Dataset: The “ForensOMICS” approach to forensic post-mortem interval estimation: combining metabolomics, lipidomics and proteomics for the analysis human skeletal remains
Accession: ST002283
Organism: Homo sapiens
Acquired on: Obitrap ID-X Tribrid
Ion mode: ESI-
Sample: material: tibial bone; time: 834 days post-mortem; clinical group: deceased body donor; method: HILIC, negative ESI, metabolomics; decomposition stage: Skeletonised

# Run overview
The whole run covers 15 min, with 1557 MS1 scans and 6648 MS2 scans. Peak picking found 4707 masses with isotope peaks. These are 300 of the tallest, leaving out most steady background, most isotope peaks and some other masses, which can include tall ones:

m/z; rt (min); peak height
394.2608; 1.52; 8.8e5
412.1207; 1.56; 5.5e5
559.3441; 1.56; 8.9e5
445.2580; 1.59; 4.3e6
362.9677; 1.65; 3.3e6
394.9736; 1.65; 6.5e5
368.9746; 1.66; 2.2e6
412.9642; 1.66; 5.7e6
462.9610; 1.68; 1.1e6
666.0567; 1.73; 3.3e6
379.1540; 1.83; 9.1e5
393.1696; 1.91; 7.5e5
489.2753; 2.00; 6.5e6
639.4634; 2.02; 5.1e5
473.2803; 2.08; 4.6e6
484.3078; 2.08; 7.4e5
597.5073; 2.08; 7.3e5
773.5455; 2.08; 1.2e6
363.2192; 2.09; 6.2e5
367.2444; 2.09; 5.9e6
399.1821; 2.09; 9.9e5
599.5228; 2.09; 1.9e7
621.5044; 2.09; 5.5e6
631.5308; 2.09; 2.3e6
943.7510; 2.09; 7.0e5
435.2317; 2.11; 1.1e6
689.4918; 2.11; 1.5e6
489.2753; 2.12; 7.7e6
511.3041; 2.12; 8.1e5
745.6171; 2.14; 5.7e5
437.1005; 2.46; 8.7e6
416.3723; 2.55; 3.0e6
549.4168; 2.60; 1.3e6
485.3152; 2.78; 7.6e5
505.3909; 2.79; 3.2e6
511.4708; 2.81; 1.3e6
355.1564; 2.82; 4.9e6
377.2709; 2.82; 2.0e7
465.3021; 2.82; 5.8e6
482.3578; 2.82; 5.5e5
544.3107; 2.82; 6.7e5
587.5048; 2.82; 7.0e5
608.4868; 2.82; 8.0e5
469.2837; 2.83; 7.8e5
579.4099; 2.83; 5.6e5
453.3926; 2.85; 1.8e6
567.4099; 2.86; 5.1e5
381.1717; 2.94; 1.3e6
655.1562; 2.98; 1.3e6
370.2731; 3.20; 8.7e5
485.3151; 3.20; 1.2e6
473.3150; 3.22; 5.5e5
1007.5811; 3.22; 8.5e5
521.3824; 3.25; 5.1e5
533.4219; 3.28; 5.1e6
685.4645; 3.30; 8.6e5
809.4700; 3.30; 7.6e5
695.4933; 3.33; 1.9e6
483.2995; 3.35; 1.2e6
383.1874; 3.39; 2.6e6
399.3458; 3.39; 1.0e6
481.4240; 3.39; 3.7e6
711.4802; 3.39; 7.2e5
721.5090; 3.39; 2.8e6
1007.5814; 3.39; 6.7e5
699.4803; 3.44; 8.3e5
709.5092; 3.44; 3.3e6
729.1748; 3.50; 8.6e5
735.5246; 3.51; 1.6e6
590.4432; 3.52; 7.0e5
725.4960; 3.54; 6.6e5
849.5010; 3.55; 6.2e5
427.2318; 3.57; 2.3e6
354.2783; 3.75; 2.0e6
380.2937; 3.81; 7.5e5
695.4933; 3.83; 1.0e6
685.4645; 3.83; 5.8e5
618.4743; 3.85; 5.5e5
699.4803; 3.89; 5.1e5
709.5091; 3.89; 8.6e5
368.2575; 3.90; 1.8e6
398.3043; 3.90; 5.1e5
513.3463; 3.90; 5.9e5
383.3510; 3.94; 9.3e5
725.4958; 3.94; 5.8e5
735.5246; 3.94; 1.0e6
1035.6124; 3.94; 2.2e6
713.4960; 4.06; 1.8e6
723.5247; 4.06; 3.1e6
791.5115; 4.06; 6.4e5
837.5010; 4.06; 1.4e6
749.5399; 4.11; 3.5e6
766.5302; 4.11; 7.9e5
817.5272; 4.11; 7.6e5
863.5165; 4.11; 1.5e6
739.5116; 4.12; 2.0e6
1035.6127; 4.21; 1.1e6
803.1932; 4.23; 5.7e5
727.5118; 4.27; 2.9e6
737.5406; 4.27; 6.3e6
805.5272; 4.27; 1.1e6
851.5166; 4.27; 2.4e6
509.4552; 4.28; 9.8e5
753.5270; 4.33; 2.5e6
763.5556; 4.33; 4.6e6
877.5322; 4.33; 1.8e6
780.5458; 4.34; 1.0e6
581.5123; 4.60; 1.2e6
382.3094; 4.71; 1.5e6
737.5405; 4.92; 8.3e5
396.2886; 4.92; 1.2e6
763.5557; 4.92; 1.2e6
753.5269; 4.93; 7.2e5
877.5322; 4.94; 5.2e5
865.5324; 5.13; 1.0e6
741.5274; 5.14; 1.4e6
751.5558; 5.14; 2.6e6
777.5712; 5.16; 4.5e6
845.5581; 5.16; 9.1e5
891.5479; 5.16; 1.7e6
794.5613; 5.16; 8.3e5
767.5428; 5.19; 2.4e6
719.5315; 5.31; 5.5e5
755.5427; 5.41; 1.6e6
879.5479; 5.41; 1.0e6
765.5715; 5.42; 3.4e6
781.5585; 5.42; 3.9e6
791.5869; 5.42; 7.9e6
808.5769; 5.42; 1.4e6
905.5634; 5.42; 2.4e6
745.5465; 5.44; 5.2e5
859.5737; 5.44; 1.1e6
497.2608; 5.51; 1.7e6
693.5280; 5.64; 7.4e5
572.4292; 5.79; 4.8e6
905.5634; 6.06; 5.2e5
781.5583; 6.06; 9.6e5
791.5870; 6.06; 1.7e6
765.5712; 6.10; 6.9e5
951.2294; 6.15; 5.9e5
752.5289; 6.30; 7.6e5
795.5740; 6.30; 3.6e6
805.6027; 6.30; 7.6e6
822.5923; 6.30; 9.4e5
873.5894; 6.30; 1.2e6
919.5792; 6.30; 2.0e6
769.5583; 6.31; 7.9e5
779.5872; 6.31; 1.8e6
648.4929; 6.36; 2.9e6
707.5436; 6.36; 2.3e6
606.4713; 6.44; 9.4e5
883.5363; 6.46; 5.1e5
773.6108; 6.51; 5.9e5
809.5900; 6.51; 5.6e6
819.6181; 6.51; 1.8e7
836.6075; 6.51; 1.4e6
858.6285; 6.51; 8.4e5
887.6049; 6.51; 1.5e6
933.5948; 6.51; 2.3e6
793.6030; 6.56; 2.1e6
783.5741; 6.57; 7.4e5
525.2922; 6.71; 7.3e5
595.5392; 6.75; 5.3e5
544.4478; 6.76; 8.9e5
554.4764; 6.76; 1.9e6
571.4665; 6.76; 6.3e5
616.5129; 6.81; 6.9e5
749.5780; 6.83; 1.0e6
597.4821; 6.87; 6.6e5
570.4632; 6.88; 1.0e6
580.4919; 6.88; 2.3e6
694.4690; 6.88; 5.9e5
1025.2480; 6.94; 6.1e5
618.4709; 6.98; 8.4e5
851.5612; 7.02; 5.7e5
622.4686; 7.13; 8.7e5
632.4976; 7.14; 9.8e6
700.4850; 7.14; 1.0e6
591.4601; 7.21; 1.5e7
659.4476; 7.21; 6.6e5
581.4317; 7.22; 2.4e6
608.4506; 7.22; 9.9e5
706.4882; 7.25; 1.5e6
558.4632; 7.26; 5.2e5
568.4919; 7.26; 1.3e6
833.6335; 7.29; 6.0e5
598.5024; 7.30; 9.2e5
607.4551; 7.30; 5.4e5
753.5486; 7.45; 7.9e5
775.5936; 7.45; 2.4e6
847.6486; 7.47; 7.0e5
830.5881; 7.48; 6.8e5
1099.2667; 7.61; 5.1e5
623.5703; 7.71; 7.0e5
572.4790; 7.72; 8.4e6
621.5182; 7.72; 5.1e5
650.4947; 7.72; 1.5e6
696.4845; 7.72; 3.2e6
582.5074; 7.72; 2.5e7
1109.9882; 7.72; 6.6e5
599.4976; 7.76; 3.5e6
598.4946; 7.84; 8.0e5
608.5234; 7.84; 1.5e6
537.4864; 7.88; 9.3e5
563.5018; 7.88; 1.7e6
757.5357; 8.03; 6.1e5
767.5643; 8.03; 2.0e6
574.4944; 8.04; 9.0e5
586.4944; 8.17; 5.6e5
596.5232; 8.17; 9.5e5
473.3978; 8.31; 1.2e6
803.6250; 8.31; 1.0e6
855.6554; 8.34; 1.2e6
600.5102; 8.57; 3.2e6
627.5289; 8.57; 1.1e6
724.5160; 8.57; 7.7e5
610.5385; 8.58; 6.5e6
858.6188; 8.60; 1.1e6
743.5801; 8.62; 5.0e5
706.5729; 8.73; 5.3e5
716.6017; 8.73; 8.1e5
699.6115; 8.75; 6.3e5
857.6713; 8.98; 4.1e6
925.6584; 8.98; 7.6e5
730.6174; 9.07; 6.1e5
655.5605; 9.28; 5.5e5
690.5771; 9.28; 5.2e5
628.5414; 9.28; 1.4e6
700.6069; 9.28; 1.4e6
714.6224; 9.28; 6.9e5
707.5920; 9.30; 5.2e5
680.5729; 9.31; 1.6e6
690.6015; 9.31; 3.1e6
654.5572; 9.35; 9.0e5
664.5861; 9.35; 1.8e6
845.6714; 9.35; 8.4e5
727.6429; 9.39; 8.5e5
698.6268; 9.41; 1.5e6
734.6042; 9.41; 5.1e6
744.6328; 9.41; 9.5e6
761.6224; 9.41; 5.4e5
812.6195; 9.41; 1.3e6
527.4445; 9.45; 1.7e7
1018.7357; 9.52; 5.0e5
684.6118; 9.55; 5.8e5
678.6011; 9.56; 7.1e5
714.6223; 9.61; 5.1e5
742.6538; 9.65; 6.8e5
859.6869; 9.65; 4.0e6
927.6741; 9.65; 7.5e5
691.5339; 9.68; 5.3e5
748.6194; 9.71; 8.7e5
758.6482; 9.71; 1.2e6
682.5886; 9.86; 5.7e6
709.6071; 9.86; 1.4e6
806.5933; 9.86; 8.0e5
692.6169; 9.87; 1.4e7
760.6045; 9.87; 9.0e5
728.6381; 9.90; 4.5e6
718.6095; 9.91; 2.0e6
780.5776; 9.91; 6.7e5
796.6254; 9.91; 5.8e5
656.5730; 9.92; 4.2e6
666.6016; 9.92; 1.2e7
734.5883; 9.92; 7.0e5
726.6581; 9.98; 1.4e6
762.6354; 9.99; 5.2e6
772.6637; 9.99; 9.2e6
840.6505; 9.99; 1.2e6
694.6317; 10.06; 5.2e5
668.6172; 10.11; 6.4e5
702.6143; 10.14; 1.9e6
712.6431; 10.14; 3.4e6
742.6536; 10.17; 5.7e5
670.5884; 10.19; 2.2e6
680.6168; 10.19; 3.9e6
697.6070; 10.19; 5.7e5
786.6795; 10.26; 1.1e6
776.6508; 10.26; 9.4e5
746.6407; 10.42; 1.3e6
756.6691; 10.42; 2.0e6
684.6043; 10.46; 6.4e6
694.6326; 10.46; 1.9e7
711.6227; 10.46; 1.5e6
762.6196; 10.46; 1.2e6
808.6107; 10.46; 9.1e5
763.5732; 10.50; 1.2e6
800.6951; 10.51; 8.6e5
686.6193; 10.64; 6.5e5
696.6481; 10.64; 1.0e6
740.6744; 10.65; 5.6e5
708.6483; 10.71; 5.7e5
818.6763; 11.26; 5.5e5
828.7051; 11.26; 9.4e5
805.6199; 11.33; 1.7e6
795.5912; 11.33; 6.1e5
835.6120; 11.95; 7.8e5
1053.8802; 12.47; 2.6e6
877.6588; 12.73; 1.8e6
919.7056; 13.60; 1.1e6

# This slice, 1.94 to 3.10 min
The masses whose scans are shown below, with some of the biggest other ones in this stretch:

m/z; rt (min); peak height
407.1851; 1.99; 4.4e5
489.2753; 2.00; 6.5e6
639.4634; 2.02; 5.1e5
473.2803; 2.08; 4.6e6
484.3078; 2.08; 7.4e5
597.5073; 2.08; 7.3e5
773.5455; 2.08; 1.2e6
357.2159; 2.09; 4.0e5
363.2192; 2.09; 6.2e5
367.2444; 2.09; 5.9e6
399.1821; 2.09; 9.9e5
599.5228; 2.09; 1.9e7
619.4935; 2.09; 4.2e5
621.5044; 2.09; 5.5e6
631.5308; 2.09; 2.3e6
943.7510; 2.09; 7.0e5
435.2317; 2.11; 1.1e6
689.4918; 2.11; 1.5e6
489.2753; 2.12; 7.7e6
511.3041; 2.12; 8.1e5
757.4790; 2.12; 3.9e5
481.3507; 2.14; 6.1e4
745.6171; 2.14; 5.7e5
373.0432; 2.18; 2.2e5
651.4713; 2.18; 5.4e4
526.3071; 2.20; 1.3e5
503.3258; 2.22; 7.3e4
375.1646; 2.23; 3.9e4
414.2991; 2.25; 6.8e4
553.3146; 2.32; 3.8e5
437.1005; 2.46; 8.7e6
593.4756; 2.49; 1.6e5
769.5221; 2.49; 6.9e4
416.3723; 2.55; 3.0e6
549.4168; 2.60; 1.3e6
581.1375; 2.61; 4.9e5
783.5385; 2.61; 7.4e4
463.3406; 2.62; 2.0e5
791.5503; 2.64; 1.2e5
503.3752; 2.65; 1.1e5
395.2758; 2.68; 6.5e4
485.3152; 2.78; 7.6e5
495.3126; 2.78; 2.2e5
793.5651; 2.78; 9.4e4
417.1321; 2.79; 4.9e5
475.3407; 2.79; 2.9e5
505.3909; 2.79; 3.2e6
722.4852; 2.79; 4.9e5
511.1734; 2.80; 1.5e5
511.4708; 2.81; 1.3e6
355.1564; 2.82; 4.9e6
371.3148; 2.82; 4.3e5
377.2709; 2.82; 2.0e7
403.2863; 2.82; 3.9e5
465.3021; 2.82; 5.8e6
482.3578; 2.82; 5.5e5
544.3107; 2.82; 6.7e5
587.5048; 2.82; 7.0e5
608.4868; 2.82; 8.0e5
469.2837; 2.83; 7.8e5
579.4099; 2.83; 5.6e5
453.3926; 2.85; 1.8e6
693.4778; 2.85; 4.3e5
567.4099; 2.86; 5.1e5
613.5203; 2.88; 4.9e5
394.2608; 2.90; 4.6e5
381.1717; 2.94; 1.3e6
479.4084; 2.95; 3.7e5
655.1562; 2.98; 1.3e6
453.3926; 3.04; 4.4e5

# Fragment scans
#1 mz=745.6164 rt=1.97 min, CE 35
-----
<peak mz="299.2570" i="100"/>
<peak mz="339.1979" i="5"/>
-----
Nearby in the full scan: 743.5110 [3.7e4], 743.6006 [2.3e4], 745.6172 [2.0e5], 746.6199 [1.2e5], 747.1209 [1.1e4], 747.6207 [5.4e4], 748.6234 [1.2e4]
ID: Formula candidates: C42H86N2O6P-, score 0.11.

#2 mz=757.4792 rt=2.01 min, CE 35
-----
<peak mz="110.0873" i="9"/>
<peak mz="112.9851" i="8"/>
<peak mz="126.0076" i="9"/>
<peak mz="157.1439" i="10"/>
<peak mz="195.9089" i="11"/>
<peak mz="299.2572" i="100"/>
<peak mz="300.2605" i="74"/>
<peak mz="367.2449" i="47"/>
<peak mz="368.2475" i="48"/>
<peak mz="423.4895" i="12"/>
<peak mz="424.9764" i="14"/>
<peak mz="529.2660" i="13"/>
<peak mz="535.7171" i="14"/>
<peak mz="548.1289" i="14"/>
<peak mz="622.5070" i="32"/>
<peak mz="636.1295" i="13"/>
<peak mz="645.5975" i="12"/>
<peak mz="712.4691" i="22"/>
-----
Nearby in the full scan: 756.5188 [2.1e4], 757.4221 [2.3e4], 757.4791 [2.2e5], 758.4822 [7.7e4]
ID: No confident match or formula.

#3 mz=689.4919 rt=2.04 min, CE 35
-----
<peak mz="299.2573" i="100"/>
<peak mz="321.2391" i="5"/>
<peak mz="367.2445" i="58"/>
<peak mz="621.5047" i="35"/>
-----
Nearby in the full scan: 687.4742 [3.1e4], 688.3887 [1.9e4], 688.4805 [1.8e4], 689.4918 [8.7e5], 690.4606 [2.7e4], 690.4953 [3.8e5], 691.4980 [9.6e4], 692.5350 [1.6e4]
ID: Formula candidates: C41H70O6P-, score 0.66; C48H65O3-, score 0.14. Top candidate: [M-H]- of C41H71O6P. If C41H70O6P-: assigned product ions: 321.2391 C20H33O3-, 299.2573 C18H35O3-.

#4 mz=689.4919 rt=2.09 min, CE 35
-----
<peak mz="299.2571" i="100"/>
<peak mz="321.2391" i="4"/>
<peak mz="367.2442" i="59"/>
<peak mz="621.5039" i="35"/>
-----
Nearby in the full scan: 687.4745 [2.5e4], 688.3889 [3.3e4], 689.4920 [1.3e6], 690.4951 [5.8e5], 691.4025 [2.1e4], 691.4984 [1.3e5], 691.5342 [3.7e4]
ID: Formula candidates: C41H70O6P-, score 0.68; C48H65O3-, score 0.13. Top candidate: [M-H]- of C41H71O6P. If C41H70O6P-: fragment formulas: 321.2391 C20H33O3-, 299.2571 C18H35O3-.

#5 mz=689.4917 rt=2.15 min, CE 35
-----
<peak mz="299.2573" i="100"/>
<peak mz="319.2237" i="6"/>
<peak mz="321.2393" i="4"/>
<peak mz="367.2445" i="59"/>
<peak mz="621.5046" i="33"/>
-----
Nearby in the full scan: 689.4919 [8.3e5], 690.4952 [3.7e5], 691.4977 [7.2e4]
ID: Formula candidates: C41H70O6P-, score 0.71; C48H65O3-, score 0.12. Top candidate: [M-H]- of C41H71O6P. If C41H70O6P-: peaks explained: 321.2393 C20H33O3-, 319.2237 C20H31O3-, 299.2573 C18H35O3-.

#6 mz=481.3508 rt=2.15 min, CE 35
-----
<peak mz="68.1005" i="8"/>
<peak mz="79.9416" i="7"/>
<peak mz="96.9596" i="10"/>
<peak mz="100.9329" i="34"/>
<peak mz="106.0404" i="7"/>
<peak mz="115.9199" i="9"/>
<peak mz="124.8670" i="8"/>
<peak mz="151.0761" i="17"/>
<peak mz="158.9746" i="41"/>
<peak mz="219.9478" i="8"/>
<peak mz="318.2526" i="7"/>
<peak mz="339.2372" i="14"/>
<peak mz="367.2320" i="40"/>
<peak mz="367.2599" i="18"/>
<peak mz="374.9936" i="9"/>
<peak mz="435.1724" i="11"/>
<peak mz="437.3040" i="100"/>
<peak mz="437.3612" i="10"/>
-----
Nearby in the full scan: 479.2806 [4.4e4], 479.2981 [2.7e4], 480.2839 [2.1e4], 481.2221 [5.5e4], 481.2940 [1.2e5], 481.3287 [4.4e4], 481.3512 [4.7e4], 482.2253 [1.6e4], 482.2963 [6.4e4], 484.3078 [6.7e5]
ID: Composition C28H49O6-; not identified further. A better scan would help confirm this. Much of the strong signal is not assigned to this ion. The spectrum may be mixed.

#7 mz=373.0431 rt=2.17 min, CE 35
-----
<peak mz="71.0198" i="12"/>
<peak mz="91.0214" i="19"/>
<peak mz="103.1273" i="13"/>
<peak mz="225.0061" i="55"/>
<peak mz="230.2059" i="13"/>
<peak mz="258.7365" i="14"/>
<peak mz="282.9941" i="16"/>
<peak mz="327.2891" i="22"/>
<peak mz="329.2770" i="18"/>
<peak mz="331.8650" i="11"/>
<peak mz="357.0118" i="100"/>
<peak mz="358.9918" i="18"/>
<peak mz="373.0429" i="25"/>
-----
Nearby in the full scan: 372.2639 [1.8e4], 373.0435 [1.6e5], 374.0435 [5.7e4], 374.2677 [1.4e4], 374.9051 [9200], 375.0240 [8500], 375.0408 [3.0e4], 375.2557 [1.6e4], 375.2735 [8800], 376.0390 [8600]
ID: Formula candidates: C16H13N4O3S2-, score 0.17.

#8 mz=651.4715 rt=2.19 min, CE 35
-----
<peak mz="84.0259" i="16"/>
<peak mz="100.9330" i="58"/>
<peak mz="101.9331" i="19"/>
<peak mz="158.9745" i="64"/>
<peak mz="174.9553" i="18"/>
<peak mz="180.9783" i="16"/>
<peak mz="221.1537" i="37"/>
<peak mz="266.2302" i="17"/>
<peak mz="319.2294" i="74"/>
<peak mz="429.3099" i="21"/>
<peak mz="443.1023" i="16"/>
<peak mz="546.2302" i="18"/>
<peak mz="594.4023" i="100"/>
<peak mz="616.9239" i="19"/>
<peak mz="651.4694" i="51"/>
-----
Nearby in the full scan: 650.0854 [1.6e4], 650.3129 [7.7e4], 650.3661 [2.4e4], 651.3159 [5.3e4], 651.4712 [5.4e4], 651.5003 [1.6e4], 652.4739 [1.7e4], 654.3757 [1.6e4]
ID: Tentative composition C33H68N2O8P-. A better scan would help confirm this. The spectrum may be mixed.
Peak assignments: 651.4694 C33H68N2O8P- precursor; 221.1537 C14H21O2-; 174.9553 C3N2O5P-

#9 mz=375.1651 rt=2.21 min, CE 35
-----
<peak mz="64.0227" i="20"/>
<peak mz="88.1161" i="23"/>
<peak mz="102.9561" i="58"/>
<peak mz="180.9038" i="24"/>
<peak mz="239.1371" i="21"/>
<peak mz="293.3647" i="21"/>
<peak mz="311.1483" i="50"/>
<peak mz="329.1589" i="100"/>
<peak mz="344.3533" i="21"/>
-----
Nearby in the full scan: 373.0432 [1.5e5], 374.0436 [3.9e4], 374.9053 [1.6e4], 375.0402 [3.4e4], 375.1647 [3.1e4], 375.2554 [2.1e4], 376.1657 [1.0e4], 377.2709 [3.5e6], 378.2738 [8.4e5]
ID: Tentative composition C17H27O9-. A better scan would help confirm this. The spectrum may be mixed.

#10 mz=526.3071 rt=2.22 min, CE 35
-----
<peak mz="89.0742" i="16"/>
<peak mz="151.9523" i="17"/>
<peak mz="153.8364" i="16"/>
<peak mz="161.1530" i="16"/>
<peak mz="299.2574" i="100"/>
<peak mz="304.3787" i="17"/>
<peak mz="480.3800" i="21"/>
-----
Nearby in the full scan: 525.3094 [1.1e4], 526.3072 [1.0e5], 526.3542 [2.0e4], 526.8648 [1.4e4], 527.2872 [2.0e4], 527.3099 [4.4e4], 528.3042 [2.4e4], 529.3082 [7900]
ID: Tentative composition C24H47NO9P-. The selected precursor is its M+2 isotope peak.

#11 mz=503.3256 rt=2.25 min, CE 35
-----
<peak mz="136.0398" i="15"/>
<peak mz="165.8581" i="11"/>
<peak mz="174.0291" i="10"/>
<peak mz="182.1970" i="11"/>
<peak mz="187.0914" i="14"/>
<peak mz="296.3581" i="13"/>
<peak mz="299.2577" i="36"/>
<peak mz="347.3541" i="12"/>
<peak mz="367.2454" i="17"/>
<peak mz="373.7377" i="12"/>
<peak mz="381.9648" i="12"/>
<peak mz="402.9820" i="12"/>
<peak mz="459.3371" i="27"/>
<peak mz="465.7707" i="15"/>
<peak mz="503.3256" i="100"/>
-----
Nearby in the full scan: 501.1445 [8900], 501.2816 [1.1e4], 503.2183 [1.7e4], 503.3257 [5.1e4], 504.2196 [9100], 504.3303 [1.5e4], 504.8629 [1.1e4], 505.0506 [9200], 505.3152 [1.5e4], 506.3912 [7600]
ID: Tentative composition C26H47O9-. Another ion of the same compound would help confirm this.

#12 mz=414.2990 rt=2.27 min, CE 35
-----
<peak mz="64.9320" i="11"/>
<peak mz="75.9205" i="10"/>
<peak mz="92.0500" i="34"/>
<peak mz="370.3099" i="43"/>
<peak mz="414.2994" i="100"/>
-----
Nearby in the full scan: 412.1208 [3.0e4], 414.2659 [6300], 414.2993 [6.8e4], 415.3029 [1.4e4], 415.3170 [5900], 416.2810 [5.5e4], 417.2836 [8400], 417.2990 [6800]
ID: Tentative composition C26H40NO3-.
Peak assignments: 414.2994 C26H40NO3- precursor; 370.3099 C25H40NO- loss of CO2; 92.0500 C6H6N-

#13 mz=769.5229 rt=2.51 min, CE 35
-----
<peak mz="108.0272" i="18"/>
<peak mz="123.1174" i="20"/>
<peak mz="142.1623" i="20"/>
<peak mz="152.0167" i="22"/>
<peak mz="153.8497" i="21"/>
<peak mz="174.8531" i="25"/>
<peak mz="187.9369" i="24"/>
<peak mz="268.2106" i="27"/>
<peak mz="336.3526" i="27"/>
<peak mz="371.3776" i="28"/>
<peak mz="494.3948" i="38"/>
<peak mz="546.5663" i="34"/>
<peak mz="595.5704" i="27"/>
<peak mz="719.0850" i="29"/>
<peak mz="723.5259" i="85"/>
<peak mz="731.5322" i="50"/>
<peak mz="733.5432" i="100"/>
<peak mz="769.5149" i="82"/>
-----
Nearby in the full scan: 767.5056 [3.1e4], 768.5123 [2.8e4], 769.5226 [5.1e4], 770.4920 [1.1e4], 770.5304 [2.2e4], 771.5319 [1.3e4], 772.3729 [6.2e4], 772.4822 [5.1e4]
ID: Precursor loses HCl to 733.5432.

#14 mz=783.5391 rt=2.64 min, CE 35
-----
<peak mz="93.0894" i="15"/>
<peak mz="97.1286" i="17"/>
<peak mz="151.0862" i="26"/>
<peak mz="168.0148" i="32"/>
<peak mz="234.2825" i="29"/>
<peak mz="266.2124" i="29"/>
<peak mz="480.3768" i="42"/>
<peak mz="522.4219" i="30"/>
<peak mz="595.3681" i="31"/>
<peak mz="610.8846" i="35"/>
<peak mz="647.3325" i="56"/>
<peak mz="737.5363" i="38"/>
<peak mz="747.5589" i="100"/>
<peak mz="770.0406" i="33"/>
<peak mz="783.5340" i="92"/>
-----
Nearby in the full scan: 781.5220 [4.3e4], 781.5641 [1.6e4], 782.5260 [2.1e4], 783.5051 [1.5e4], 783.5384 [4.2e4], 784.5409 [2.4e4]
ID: Precursor loses HCl to 747.5589, CH2O2 to 737.5363.

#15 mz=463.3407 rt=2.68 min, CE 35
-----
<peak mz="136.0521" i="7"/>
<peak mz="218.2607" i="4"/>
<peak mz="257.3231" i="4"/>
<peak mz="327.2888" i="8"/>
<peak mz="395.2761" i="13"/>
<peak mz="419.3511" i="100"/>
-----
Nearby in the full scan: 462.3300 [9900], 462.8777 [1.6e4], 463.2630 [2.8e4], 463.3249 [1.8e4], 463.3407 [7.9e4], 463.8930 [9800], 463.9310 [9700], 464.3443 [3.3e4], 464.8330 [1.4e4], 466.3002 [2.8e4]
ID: Tentative composition C28H47O5-. A better scan would help confirm this. The spectrum may be mixed.
Ranked candidates for C28H48O5 [M-H]-: 7% 5-Thca, CC(C)CCCC(C)C1CCC2C3C(O)CC4(C(=O)O)CC(O)CCC4(C)C3CC(O)C12C; 4% CC(CCC(C)C1CCC2C3C(O)CC4CC(O)CCC4(C)C3CC(O)C12C)C(C)C(=O)O; 89% none of these
Peak assignments: 419.3511 C27H47O3- loss of CO2; 395.2761 C23H39O5- loss of C5H8; 327.2888 C20H39O3-

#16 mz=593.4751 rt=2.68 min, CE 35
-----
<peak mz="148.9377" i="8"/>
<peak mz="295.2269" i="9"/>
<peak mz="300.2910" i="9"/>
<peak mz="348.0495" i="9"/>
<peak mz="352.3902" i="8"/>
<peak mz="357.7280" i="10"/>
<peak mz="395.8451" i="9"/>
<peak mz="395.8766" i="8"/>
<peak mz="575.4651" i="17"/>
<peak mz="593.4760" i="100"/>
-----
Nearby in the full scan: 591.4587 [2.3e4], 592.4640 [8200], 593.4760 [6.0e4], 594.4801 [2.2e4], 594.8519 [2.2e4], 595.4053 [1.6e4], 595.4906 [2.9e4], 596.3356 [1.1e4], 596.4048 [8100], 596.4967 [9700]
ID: Tentative composition C36H65O6-. A better scan would help confirm this.

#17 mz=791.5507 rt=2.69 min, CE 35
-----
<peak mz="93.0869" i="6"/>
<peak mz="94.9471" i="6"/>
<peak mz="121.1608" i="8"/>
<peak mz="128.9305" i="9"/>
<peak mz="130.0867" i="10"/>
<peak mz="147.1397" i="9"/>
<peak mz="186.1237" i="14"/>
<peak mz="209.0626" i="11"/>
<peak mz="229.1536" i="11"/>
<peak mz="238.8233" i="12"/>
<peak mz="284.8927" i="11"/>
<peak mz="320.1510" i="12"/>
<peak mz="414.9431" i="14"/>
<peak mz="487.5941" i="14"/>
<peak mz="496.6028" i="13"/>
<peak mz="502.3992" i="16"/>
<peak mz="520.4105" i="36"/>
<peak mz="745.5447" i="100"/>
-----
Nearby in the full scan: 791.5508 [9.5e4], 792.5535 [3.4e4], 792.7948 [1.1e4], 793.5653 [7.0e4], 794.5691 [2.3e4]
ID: Precursor loses CH2O2 to 745.5447.

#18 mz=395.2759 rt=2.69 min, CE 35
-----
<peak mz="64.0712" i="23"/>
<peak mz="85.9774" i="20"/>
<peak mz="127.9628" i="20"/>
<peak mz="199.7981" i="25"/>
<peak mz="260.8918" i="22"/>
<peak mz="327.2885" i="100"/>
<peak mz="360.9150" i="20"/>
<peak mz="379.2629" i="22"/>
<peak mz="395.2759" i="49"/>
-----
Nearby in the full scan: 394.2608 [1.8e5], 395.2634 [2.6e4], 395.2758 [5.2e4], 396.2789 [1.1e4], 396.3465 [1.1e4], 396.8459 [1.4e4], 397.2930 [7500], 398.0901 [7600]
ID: Formula candidates: C23H39O5-, score 0.17.

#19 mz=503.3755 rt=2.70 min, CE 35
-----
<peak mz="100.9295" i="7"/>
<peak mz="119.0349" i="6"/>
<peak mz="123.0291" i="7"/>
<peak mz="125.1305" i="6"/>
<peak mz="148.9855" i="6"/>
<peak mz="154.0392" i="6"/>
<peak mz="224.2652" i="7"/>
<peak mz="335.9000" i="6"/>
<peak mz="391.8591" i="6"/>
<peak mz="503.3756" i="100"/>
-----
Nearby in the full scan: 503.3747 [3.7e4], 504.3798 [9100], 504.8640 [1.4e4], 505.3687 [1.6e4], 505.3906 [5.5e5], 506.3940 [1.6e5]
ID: Tentative composition C31H51O5-. A better scan would help confirm this.

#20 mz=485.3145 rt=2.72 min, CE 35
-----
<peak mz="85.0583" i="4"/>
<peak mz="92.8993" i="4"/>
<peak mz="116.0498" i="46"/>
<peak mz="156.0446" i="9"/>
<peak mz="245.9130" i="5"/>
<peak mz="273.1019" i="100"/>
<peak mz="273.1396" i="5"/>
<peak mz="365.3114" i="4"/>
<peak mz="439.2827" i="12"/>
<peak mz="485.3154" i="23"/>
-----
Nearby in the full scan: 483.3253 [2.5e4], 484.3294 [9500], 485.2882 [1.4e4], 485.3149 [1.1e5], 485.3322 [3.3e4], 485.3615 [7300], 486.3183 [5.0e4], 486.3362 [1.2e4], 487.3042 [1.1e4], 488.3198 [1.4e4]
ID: Formula candidates: C32H41N2O2-, score 0.19.

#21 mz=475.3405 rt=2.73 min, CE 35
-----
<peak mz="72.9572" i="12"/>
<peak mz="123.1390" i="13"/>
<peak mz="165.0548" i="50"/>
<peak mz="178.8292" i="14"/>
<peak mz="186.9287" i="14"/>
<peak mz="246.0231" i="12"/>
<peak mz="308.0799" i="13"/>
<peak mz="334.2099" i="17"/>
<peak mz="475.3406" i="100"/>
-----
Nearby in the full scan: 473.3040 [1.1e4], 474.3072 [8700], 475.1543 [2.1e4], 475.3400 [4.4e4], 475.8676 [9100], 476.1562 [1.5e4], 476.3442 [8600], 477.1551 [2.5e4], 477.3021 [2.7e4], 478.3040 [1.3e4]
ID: Tentative composition C29H47O5-. A better scan would help confirm this.

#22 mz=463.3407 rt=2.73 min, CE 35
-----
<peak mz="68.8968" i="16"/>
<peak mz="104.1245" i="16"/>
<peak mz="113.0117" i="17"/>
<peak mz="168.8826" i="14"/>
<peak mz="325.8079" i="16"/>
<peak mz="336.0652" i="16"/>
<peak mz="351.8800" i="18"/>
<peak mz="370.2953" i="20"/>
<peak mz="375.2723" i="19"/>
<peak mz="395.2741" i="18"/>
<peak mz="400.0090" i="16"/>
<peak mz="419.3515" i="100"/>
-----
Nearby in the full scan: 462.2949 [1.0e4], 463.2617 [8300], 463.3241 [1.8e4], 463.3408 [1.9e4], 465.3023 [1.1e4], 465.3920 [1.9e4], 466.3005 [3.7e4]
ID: Tentative composition C28H47O5-. A better scan would help confirm this. Much of the strong signal is not assigned to this ion. The spectrum may be mixed.

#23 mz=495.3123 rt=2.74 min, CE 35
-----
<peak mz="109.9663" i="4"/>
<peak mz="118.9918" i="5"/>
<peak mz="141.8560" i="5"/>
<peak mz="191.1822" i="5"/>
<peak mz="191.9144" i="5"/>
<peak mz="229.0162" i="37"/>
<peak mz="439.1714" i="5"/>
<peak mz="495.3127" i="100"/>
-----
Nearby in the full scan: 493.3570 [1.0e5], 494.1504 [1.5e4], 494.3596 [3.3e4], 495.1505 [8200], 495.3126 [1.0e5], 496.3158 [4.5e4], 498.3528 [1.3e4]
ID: Composition C28H47O5S-; not identified further. Likely class: Prenol lipids. A better scan would help confirm this.
Peak assignments: 495.3127 C28H47O5S- precursor; 229.0162 C9H9O5S-

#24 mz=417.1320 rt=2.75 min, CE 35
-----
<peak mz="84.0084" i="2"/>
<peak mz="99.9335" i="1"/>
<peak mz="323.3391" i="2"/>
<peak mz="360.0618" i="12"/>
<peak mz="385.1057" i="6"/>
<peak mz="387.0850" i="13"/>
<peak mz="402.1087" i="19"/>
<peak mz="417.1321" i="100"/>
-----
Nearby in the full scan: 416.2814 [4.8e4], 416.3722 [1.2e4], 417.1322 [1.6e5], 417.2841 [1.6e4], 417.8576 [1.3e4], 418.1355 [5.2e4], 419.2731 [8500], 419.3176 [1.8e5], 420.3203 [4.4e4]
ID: Tentative composition C25H21O6-.
Ranked candidates for C25H22O6 [M-H]-: 10% CC1(C)C=Cc2c(cc3oc4c(c(=O)c3c2O)CC2c3c-4ccc(O)c3OC2(C)C)O1 (in silico); 90% none of these
Peak assignments: 417.1321 C25H21O6- precursor; 387.0850 C23H15O6- loss of C2H6; 385.1057 C24H17O5- loss of CH4O

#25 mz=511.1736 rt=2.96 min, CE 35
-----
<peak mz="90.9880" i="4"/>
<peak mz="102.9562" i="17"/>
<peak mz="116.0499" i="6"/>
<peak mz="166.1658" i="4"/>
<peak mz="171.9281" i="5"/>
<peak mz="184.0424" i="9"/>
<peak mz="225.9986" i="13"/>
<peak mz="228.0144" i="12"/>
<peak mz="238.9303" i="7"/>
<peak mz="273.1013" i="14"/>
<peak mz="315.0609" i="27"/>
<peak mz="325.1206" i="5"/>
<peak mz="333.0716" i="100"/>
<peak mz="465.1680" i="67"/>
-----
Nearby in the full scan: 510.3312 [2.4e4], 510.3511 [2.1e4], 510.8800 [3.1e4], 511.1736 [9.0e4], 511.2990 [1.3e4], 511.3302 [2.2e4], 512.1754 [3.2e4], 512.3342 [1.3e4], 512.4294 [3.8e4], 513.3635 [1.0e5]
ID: Precursor loses CH2O2 to 465.1680. Formula candidates: C27H31N2O4S2-, score 0.18.

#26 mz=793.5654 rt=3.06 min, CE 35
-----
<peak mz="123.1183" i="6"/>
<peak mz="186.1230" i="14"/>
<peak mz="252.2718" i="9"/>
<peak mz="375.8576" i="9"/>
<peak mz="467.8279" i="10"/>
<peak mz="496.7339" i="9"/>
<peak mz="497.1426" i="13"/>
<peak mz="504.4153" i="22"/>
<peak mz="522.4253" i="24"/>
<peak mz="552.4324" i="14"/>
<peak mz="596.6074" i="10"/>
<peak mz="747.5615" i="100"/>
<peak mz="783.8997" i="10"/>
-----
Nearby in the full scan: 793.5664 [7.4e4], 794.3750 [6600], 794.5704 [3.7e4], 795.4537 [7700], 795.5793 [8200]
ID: Tentative composition C46H79O10-. The selected precursor is its M+2 isotope peak.

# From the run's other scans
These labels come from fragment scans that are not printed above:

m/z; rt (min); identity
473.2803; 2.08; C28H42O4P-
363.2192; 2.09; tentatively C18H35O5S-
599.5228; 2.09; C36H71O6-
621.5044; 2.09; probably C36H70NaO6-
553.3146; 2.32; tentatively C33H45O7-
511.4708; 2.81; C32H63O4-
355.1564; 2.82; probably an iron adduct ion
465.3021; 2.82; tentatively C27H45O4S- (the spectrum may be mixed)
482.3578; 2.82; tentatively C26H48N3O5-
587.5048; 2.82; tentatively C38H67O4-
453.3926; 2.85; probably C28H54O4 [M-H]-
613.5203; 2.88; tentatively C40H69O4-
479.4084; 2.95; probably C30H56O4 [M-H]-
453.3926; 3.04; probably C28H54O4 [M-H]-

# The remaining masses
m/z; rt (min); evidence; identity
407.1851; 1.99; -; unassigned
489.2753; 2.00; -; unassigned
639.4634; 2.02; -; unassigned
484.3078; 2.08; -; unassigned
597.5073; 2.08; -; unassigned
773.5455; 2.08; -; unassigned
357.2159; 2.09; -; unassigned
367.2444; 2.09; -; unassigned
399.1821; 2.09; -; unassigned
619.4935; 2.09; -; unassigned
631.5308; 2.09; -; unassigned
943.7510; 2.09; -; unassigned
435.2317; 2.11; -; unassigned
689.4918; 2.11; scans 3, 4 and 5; unassigned
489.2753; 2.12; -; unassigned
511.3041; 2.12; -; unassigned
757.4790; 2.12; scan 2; unassigned
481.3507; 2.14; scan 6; probably C28H49O6- (the spectrum may be mixed)
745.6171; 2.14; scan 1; unassigned
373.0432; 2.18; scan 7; unassigned
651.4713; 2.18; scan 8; tentatively C33H68N2O8P- (the spectrum may be mixed)
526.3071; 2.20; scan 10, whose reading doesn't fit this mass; unassigned
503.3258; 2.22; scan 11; tentatively C26H47O9-
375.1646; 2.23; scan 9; tentatively C17H27O9- (the spectrum may be mixed)
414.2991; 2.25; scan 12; tentatively C26H40NO3-
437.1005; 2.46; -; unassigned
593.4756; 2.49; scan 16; tentatively C36H65O6-
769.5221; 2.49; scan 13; unassigned
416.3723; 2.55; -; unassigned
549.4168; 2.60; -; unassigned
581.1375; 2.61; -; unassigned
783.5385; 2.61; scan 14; unassigned
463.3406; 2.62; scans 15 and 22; tentatively C28H47O5- (the spectrum may be mixed)
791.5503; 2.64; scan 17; unassigned
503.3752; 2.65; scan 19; tentatively C31H51O5-
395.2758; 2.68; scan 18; unassigned
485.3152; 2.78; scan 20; unassigned
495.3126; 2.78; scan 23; probably C28H47O5S-
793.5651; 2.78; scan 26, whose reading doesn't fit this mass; unassigned
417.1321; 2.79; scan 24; tentatively C25H21O6-
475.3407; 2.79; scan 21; tentatively C29H47O5-
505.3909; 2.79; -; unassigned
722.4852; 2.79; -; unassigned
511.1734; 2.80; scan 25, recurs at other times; unassigned (perhaps background, or a peak's tail)
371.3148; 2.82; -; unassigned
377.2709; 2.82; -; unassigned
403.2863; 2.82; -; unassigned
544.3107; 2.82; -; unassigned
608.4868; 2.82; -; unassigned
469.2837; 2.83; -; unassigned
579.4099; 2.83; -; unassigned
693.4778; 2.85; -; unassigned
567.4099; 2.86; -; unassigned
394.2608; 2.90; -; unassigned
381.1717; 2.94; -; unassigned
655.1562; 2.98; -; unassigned